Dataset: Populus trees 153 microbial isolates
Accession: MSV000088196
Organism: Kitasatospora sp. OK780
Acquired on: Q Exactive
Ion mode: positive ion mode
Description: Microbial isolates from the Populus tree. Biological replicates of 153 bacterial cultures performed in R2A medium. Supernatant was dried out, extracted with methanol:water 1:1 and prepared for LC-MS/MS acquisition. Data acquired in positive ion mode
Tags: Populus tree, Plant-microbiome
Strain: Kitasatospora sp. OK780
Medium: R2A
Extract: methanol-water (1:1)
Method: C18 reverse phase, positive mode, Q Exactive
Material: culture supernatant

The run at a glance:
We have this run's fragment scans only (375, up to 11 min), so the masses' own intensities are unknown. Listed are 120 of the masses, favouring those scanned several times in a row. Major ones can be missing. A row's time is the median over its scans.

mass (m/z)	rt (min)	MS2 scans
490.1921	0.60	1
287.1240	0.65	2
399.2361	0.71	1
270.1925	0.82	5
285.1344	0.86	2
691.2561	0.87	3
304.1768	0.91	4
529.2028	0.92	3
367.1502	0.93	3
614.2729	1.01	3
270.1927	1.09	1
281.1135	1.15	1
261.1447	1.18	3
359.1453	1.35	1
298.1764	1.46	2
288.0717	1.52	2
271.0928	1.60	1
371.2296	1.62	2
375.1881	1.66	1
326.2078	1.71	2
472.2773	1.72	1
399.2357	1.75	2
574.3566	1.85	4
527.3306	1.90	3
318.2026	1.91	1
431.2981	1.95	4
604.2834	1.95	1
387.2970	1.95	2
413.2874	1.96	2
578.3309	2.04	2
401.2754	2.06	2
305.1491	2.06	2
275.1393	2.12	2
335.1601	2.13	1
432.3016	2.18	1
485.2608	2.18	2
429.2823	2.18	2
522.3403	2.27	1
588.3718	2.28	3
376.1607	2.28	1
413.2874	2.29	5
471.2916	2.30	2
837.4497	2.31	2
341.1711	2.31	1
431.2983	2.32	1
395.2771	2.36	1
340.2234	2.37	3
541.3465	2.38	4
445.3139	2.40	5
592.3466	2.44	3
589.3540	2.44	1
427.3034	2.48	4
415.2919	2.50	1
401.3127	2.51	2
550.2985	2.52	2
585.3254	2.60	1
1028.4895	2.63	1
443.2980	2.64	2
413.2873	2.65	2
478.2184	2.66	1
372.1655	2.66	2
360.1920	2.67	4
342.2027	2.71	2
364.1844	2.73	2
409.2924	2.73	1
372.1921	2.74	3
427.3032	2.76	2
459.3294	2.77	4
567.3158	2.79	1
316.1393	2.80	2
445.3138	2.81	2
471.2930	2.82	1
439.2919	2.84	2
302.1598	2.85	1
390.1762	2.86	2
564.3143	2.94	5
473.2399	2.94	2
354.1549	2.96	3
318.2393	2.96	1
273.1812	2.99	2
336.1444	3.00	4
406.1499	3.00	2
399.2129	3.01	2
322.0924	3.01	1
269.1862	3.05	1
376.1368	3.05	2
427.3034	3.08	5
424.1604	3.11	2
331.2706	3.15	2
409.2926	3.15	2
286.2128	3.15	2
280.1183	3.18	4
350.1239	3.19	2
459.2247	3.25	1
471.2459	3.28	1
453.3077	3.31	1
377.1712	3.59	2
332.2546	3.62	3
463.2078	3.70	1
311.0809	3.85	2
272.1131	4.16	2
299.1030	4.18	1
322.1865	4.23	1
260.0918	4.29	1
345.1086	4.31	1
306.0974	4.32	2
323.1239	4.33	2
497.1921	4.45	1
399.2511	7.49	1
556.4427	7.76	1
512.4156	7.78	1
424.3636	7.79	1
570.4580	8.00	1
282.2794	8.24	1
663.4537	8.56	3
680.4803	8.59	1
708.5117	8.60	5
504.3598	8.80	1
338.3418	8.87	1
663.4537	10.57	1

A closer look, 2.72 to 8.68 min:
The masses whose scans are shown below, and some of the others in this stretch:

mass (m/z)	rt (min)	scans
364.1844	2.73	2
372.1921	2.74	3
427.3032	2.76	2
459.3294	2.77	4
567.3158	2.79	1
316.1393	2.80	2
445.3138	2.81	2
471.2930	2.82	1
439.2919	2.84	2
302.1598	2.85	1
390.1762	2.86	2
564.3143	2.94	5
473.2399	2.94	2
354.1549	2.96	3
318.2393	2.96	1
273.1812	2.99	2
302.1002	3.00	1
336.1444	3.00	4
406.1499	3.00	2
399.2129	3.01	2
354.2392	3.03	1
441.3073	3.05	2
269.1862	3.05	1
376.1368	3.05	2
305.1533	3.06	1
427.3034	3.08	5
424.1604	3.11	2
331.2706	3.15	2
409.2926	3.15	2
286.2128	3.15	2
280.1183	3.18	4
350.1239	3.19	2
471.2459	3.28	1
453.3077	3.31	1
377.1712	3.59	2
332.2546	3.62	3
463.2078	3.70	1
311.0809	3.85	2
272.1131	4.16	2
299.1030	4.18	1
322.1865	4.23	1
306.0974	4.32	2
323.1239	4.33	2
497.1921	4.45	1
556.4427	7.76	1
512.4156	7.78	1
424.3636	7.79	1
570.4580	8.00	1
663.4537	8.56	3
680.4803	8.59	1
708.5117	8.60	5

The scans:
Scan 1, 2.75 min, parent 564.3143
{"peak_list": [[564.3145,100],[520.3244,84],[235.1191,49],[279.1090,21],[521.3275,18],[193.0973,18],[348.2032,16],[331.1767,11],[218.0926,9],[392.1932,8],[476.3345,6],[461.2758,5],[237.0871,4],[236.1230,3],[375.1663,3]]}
Tentative composition C26H42N7O7+. Estimated probability 0.61.
Peaks: 193.0973 = C10H13N2O2+; 218.0926 = C11H12N3O2+; 235.1191 = C11H15N4O2+; 237.0871 = C11H13N2O4+; 279.1090 = C12H15N4O4+; 375.1663 = C18H23N4O5+ loss of C8H19N3O2; 392.1932 = C18H26N5O5+ loss of C8H16N2O2; 461.2758 = C24H37N4O5+ loss of C2H5N3O2; 476.3345 = C24H42N7O3+ loss of C2O4; 520.3244 = C25H42N7O5+ loss of CO2; 564.3145 = C26H42N7O7+ (precursor)

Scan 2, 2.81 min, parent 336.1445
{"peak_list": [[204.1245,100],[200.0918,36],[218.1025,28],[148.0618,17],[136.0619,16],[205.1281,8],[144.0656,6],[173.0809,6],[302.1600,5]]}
Low-mass fragments fit 148.0618 C6H6N5+, 144.0656 C6H10NO3+, 136.0619 C5H6N5+. Commonly read as 136.0619 (protonated adenine), though other structures fit.

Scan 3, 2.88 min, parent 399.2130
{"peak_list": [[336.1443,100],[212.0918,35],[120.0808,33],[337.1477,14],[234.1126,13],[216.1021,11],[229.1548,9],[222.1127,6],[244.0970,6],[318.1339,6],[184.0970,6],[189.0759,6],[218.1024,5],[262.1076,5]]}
C19H31N2O7+; most likely C19H30N2O7 as [M+H]+. No structure assigned. This scan alone may not settle the call. Estimated probability 0.72.
Peaks: 120.0808 = C8H10N+; 184.0970 = C9H14NO3+; 189.0759 = C8H13O5+; 212.0918 = C10H14NO4+ loss of C9H17NO3; 216.1021 = C13H14NO2+; 218.1024 = C9H16NO5+ loss of C10H15NO2; 222.1127 = C12H16NO3+ loss of C7H15NO4; 229.1548 = C11H21N2O3+ loss of C8H10O4; 234.1126 = C13H16NO3+ loss of C6H15NO4; 318.1339 = C17H20NO5+; 336.1443 = C17H22NO6+

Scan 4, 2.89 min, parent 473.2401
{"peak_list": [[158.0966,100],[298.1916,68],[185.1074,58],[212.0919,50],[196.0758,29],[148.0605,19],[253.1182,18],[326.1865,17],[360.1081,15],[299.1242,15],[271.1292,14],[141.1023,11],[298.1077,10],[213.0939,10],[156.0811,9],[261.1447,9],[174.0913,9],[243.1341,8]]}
C24H33N4O6+; most likely C24H32N4O6 as [M+H]+. No structure assigned. Estimated probability 0.90.
Peaks: 141.1023 = C7H13N2O+; 148.0605 = C5H10NO4+; 156.0811 = C11H10N+; 158.0966 = C11H12N+; 174.0913 = C11H12NO+; 185.1074 = C12H13N2+; 196.0758 = C13H10NO+; 212.0919 = C10H14NO4+; 243.1341 = C11H19N2O4+; 253.1182 = C12H17N2O4+; 261.1447 = C11H21N2O5+; 271.1292 = C12H19N2O5+; 298.1077 = C17H16NO4+ loss of C7H17N3O2; 298.1916 = C18H24N3O+ loss of C6H9NO5; 299.1242 = C13H19N2O6+ loss of C11H14N2; 326.1865 = C19H24N3O2+ loss of C5H9NO4; 360.1081 = C16H16N4O6+•

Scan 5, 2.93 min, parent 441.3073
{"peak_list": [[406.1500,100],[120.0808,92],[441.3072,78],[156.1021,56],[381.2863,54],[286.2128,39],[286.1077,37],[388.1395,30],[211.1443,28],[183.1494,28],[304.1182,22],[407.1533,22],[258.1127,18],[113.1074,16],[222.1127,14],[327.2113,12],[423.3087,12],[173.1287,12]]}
Tentative composition C22H41N4O5+. Estimated probability 0.77.
Peaks: 113.1074 = C6H13N2+; 120.0808 = C8H10N+; 156.1021 = C8H14NO2+; 173.1287 = C8H17N2O2+; 183.1494 = C10H19N2O+; 211.1443 = C11H19N2O2+; 222.1127 = C12H16NO3+; 286.2128 = C14H28N3O3+ loss of C8H13NO2; 381.2863 = C20H37N4O3+ loss of C2H4O2; 441.3072 = C22H41N4O5+ (precursor)

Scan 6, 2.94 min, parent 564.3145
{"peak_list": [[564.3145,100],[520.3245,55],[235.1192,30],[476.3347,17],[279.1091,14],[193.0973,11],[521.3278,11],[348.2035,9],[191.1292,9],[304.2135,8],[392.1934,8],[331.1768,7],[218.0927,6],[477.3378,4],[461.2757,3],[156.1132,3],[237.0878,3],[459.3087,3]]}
Tentative composition C26H42N7O7+. Estimated probability 0.61.
Peaks: 156.1132 = C7H14N3O+; 191.1292 = C10H15N4+; 193.0973 = C10H13N2O2+; 218.0927 = C11H12N3O2+; 235.1192 = C11H15N4O2+; 279.1091 = C12H15N4O4+; 304.2135 = C16H26N5O+; 348.2035 = C17H26N5O3+; 392.1934 = C18H26N5O5+ loss of C8H16N2O2; 459.3087 = C24H39N6O3+ loss of C2H3NO4; 461.2757 = C24H37N4O5+ loss of C2H5N3O2; 476.3347 = C24H42N7O3+ loss of C2O4; 520.3245 = C25H42N7O5+ loss of CO2; 564.3145 = C26H42N7O7+ (precursor)

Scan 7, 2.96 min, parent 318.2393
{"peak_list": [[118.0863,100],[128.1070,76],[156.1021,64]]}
C15H32N3O4+; most likely C15H28N2O4 as [M+NH4]+. No structure assigned. Estimated probability 0.94.
Peaks: 118.0863 = C5H12NO2+; 128.1070 = C7H14NO+ loss of C8H18N2O3; 156.1021 = C8H14NO2+ loss of C7H18N2O2

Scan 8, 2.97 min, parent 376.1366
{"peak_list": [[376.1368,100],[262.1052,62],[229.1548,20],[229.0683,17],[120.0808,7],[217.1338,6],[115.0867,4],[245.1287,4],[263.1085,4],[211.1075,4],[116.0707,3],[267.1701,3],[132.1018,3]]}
C17H23NNaO7+; most likely C17H23NO7 as [M+Na]+. No structure assigned. Estimated probability 0.93. Likely class: Carboxylic acids and derivatives. This ion alone may not settle the call.
Peaks: 116.0707 = C5H10NO2+; 120.0808 = C8H10N+; 132.1018 = C6H14NO2+; 229.0683 = C8H14NaO6+ loss of C9H9NO; 262.1052 = C12H17NNaO4+ loss of C5H6O3; 376.1368 = C17H23NNaO7+ (precursor)

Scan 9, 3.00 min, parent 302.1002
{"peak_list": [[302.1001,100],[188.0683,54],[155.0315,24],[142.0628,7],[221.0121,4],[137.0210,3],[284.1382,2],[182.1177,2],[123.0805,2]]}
[M+Na]+ of C14H17NO5; a weak lead is 5-[[(1S)-1-carboxy-2-phenylethyl]amino]-5-oxopentanoic acid, O=C(O)CCCC(=O)NC(Cc1ccccc1)C(=O)O or something close to it. Estimated probability 0.50.
Peaks: 123.0805 = C8H11O+ loss of C6H6NNaO4; 137.0210 = C5H6NaO3+ loss of C9H11NO2; 142.0628 = C8H9NNa+ loss of C6H8O5; 155.0315 = C5H8NaO4+ loss of C9H9NO; 182.1177 = C10H16NO2+ loss of C4HNaO3; 188.0683 = C9H11NNaO2+ loss of C5H6O3; 302.1001 = C14H17NNaO5+ (precursor)

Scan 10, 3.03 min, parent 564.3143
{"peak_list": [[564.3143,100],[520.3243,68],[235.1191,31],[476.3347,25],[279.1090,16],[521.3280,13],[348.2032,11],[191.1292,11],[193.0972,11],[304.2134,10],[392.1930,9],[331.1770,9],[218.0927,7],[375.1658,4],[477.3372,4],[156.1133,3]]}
Tentative composition C26H42N7O7+. Estimated probability 0.61.
Peaks: 156.1133 = C7H14N3O+; 191.1292 = C10H15N4+; 193.0972 = C10H13N2O2+; 218.0927 = C11H12N3O2+; 235.1191 = C11H15N4O2+; 279.1090 = C12H15N4O4+; 304.2134 = C16H26N5O+; 331.1770 = C17H23N4O3+; 375.1658 = C18H23N4O5+ loss of C8H19N3O2; 392.1930 = C18H26N5O5+ loss of C8H16N2O2; 476.3347 = C24H42N7O3+ loss of C2O4; 520.3243 = C25H42N7O5+ loss of CO2; 564.3143 = C26H42N7O7+ (precursor)

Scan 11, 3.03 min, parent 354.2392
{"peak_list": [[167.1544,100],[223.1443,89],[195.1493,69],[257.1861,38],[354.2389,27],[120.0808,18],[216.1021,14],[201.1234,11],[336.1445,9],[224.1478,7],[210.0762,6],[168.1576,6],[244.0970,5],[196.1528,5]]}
C18H32N3O4+; most likely C18H31N3O4 as [M+H]+. No structure assigned. Estimated probability 0.85.
Peaks: 120.0808 = C8H10N+; 167.1544 = C10H19N2+ loss of C8H13NO4; 195.1493 = C11H19N2O+ loss of C7H13NO3; 201.1234 = C9H17N2O3+ loss of C9H15NO; 210.0762 = C10H12NO4+ loss of C8H20N2; 223.1443 = C12H19N2O2+ loss of C6H13NO2; 257.1861 = C13H25N2O3+ loss of C5H7NO; 354.2389 = C18H32N3O4+ (precursor)

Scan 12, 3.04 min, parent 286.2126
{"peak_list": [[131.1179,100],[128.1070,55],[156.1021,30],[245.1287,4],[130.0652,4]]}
C14H28N3O3+; most likely C14H27N3O3 as [M+H]+. No structure assigned. Estimated probability 0.95.
Peaks: 128.1070 = C7H14NO+ loss of C7H14N2O2; 130.0652 = C9H8N+; 131.1179 = C6H15N2O+ loss of C8H13NO2; 156.1021 = C8H14NO2+ loss of C6H14N2O

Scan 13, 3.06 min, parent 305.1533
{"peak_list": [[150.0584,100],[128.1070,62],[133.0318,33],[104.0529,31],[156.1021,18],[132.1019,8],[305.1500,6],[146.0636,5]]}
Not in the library, but it fragments like Met-C6:0 (CCCCCC(=O)NC(CCSC)C(=O)O) offset by +57.0215 = +C2H3NO. Ion C13H25N2O4S+, neutral C13H24N2O4S. The formula is firmer than the structure.
Peaks: 104.0529 = C4H10NS+; 128.1070 = C7H14NO+ loss of C6H11NO3S; 133.0318 = C5H9O2S+ loss of C8H16N2O2; 150.0584 = C5H12NO2S+ loss of C8H13NO2; 156.1021 = C8H14NO2+ loss of C5H11NO2S; 305.1500 = C13H25N2O4S+ (precursor)

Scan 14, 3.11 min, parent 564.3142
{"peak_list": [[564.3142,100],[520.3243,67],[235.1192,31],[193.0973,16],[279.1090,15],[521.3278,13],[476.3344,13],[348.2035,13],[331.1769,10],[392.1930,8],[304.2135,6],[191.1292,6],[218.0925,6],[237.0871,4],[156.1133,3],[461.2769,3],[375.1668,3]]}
Tentative composition C26H42N7O7+. Estimated probability 0.61.
Peaks: 156.1133 = C7H14N3O+; 191.1292 = C10H15N4+; 193.0973 = C10H13N2O2+; 218.0925 = C11H12N3O2+; 235.1192 = C11H15N4O2+; 237.0871 = C11H13N2O4+; 279.1090 = C12H15N4O4+; 304.2135 = C16H26N5O+; 331.1769 = C17H23N4O3+; 348.2035 = C17H26N5O3+; 375.1668 = C18H23N4O5+ loss of C8H19N3O2; 392.1930 = C18H26N5O5+ loss of C8H16N2O2; 461.2769 = C24H37N4O5+ loss of C2H5N3O2; 476.3344 = C24H42N7O3+ loss of C2O4; 520.3243 = C25H42N7O5+ loss of CO2; 564.3142 = C26H42N7O7+ (precursor)

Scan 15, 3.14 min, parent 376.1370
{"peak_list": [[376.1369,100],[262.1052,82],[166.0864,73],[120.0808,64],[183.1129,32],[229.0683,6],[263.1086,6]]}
C17H23NNaO7+; most likely C17H23NO7 as [M+Na]+. No structure assigned. Estimated probability 0.82. Likely class: Carboxylic acids and derivatives. This scan alone may not settle the call.
Peaks: 120.0808 = C8H10N+; 166.0864 = C9H12NO2+; 229.0683 = C8H14NaO6+ loss of C9H9NO; 262.1052 = C12H17NNaO4+ loss of C5H6O3; 376.1369 = C17H23NNaO7+ (precursor)

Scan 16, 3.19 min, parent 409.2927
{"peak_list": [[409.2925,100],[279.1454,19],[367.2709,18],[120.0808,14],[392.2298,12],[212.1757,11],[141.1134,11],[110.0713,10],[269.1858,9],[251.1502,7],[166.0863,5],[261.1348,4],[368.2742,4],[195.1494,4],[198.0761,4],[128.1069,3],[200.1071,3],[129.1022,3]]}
Composition C20H37N6O3+; not identified further. This scan alone may not settle the call. Estimated probability 0.94.
Candidates for C20H38N6O4 [M+H-H2O]+, with the chance of each: leupeptin, CC(=O)NC(CC(C)C)C(=O)NC(CC(C)C)C(=O)NC(C=O)CCCNC(=N)N (0.23); not listed (0.77)
Peaks: 110.0713 = C5H8N3+; 120.0808 = C8H10N+; 128.1069 = C7H14NO+; 129.1022 = C6H13N2O+; 141.1134 = C6H13N4+; 166.0863 = C9H12NO2+; 195.1494 = C11H19N2O+; 200.1071 = C13H14NO+; 212.1757 = C11H22N3O+ loss of C9H15N3O2; 251.1502 = C12H19N4O2+ loss of C8H18N2O; 269.1858 = C14H25N2O3+ loss of C6H12N4; 279.1454 = C13H19N4O3+ loss of C7H18N2; 367.2709 = C19H35N4O3+ loss of CH2N2; 409.2925 = C20H37N6O3+ (precursor)

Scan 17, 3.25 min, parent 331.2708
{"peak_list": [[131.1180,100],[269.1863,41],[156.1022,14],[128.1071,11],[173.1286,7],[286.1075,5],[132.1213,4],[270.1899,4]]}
Low-mass fragments fit 173.1286 C8H17N2O2+, 156.1022 C8H14NO2+, 131.1180 C6H15N2O+, 128.1071 C7H14NO+. Tentative formulas, best first: C16H35N4O3+, score 0.23.

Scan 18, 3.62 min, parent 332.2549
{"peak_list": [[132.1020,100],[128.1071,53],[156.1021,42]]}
C16H34N3O4+; most likely C16H30N2O4 as [M+NH4]+. No structure assigned. Estimated probability 0.78.
Peaks: 128.1071 = C7H14NO+; 132.1020 = C6H14NO2+; 156.1021 = C8H14NO2+ loss of C8H20N2O2

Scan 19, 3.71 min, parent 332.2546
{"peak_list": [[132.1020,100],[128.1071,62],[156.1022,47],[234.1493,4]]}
C16H34N3O4+; most likely C16H30N2O4 as [M+NH4]+. No structure assigned. Estimated probability 0.78. Likely class: Carboxylic acids and derivatives.
Peaks: 128.1071 = C7H14NO+; 132.1020 = C6H14NO2+; 156.1022 = C8H14NO2+ loss of C8H20N2O2

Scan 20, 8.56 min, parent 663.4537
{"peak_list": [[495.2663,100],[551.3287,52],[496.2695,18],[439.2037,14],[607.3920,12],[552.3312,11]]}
[M+H]+ of C42H63O4P, probably Tris(2,4-di-tert-butylphenyl)phosphate, CC(C)(C)c1ccc(OP(=O)(Oc2ccc(C(C)(C)C)cc2C(C)(C)C)Oc2ccc(C(C)(C)C)cc2C(C)(C)C)c(C(C)(C)C)c1. Estimated probability 0.83.
Candidates for C42H63O4P [M+H]+, with the chance of each: Tris(2,4-di-tert-butylphenyl)phosphate, CC(C)(C)c1ccc(OP(=O)(Oc2ccc(C(C)(C)C)cc2C(C)(C)C)Oc2ccc(C(C)(C)C)cc2C(C)(C)C)c(C(C)(C)C)c1 (0.83); not listed (0.17)
Peaks: 439.2037 = C26H32O4P+; 495.2663 = C30H40O4P+ loss of C12H24; 551.3287 = C34H48O4P+ loss of C8H16; 607.3920 = C38H56O4P+ loss of C4H8

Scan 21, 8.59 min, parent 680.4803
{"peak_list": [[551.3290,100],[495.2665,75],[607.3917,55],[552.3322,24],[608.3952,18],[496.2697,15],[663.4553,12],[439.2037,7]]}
Appears at about the same time as scan 20, and the two masses fit one molecule, C42H63O4P, as [M+H]+ there and [M+NH4]+ here. [M+NH4]+ of C42H63O4P, probably Tris(2,4-di-tert-butylphenyl)phosphate, CC(C)(C)c1ccc(OP(=O)(Oc2ccc(C(C)(C)C)cc2C(C)(C)C)Oc2ccc(C(C)(C)C)cc2C(C)(C)C)c(C(C)(C)C)c1. Estimated probability 0.80.
Candidates for C42H63O4P [M+NH4]+, with the chance of each: Tris(2,4-di-tert-butylphenyl)phosphate, CC(C)(C)c1ccc(OP(=O)(Oc2ccc(C(C)(C)C)cc2C(C)(C)C)Oc2ccc(C(C)(C)C)cc2C(C)(C)C)c(C(C)(C)C)c1 (0.80); not listed (0.20)
Peaks: 439.2037 = C26H32O4P+; 495.2665 = C30H40O4P+ loss of C12H27N; 551.3290 = C34H48O4P+ loss of C8H19N; 607.3917 = C38H56O4P+ loss of C4H11N; 663.4553 = C42H64O4P+ loss of NH3

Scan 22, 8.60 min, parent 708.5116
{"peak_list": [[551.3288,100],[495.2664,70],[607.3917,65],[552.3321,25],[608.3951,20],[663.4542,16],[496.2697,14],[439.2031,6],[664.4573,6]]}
Mass differences fit C2H7N to 663.4542. Tentative formulas, best first: C44H71NO4P+, score 0.11.

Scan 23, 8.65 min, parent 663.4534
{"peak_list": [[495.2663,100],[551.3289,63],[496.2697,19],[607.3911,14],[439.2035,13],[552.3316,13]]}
[M+H]+ of C42H63O4P, probably Tris(2,4-di-tert-butylphenyl)phosphate, CC(C)(C)c1ccc(OP(=O)(Oc2ccc(C(C)(C)C)cc2C(C)(C)C)Oc2ccc(C(C)(C)C)cc2C(C)(C)C)c(C(C)(C)C)c1. Estimated probability 0.83.
Candidates for C42H63O4P [M+H]+, with the chance of each: Tris(2,4-di-tert-butylphenyl)phosphate, CC(C)(C)c1ccc(OP(=O)(Oc2ccc(C(C)(C)C)cc2C(C)(C)C)Oc2ccc(C(C)(C)C)cc2C(C)(C)C)c(C(C)(C)C)c1 (0.83); not listed (0.17)
Peaks: 439.2035 = C26H32O4P+; 495.2663 = C30H40O4P+ loss of C12H24; 551.3289 = C34H48O4P+ loss of C8H16; 607.3911 = C38H56O4P+ loss of C4H8

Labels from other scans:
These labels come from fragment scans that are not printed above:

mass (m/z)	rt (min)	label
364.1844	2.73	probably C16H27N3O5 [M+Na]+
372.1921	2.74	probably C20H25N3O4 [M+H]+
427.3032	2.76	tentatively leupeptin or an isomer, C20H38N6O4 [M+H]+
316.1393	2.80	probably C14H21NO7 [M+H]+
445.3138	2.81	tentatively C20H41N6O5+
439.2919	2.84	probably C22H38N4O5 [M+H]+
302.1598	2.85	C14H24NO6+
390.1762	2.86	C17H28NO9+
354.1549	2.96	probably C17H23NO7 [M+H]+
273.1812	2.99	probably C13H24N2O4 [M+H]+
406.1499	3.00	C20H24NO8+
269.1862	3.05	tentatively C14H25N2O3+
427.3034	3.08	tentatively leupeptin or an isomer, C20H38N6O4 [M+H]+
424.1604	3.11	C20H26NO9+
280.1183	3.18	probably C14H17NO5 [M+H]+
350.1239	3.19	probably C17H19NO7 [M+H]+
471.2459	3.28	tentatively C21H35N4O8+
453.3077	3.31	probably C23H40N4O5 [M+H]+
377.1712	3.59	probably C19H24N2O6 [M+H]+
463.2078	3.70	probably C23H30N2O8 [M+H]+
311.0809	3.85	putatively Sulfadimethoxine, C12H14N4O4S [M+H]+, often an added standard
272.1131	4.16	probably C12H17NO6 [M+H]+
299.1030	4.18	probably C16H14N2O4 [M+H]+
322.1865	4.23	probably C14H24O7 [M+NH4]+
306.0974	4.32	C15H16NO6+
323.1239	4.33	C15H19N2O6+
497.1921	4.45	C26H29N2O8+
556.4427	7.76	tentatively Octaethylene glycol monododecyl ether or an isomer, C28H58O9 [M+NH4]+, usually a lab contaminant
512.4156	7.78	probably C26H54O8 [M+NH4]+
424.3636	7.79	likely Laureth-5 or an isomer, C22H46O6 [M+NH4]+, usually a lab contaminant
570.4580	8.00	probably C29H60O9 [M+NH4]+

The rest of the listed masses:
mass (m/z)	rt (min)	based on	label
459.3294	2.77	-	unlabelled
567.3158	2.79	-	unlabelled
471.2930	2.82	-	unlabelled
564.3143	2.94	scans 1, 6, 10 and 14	tentatively C26H42N7O7+
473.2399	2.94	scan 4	probably C24H32N4O6 [M+H]+
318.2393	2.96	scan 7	probably C15H28N2O4 [M+NH4]+
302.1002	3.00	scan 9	tentatively 5-[[(1S)-1-carboxy-2-phenylethyl]amino]-5-oxopentanoic acid or an isomer, C14H17NO5 [M+Na]+
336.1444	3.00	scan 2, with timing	probably [M+H-H2O]+ of the molecule that gives 354.1549 (C17H23NO7)
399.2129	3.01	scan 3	probably C19H30N2O7 [M+H]+
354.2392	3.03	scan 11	probably C18H31N3O4 [M+H]+
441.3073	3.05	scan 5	tentatively C22H41N4O5+
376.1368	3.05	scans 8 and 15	probably C17H23NO7 [M+Na]+
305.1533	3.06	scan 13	C13H25N2O4S+
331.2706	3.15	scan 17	unlabelled
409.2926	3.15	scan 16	probably C20H37N6O3+
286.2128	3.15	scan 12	probably C14H27N3O3 [M+H]+
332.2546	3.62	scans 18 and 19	probably C16H30N2O4 [M+NH4]+
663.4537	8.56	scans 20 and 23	likely Tris(2,4-di-tert-butylphenyl)phosphate, C42H63O4P [M+H]+, usually a lab contaminant
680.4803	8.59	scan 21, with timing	probably [M+NH4]+ of the molecule that gives 663.4537 (likely Tris(2,4-di-tert-butylphenyl)phosphate), usually a lab contaminant
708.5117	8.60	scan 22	unlabelled

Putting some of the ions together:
- At 2.96 min, 2 masses probably come from one molecule, C17H23NO7: 354.1549 [M+H]+ and 336.1444 [M+H-H2O]+.
- At 8.56 min, 2 masses probably come from one molecule, likely Tris(2,4-di-tert-butylphenyl)phosphate (C42H63O4P), usually a lab contaminant: 663.4537 [M+H]+ and 680.4803 [M+NH4]+.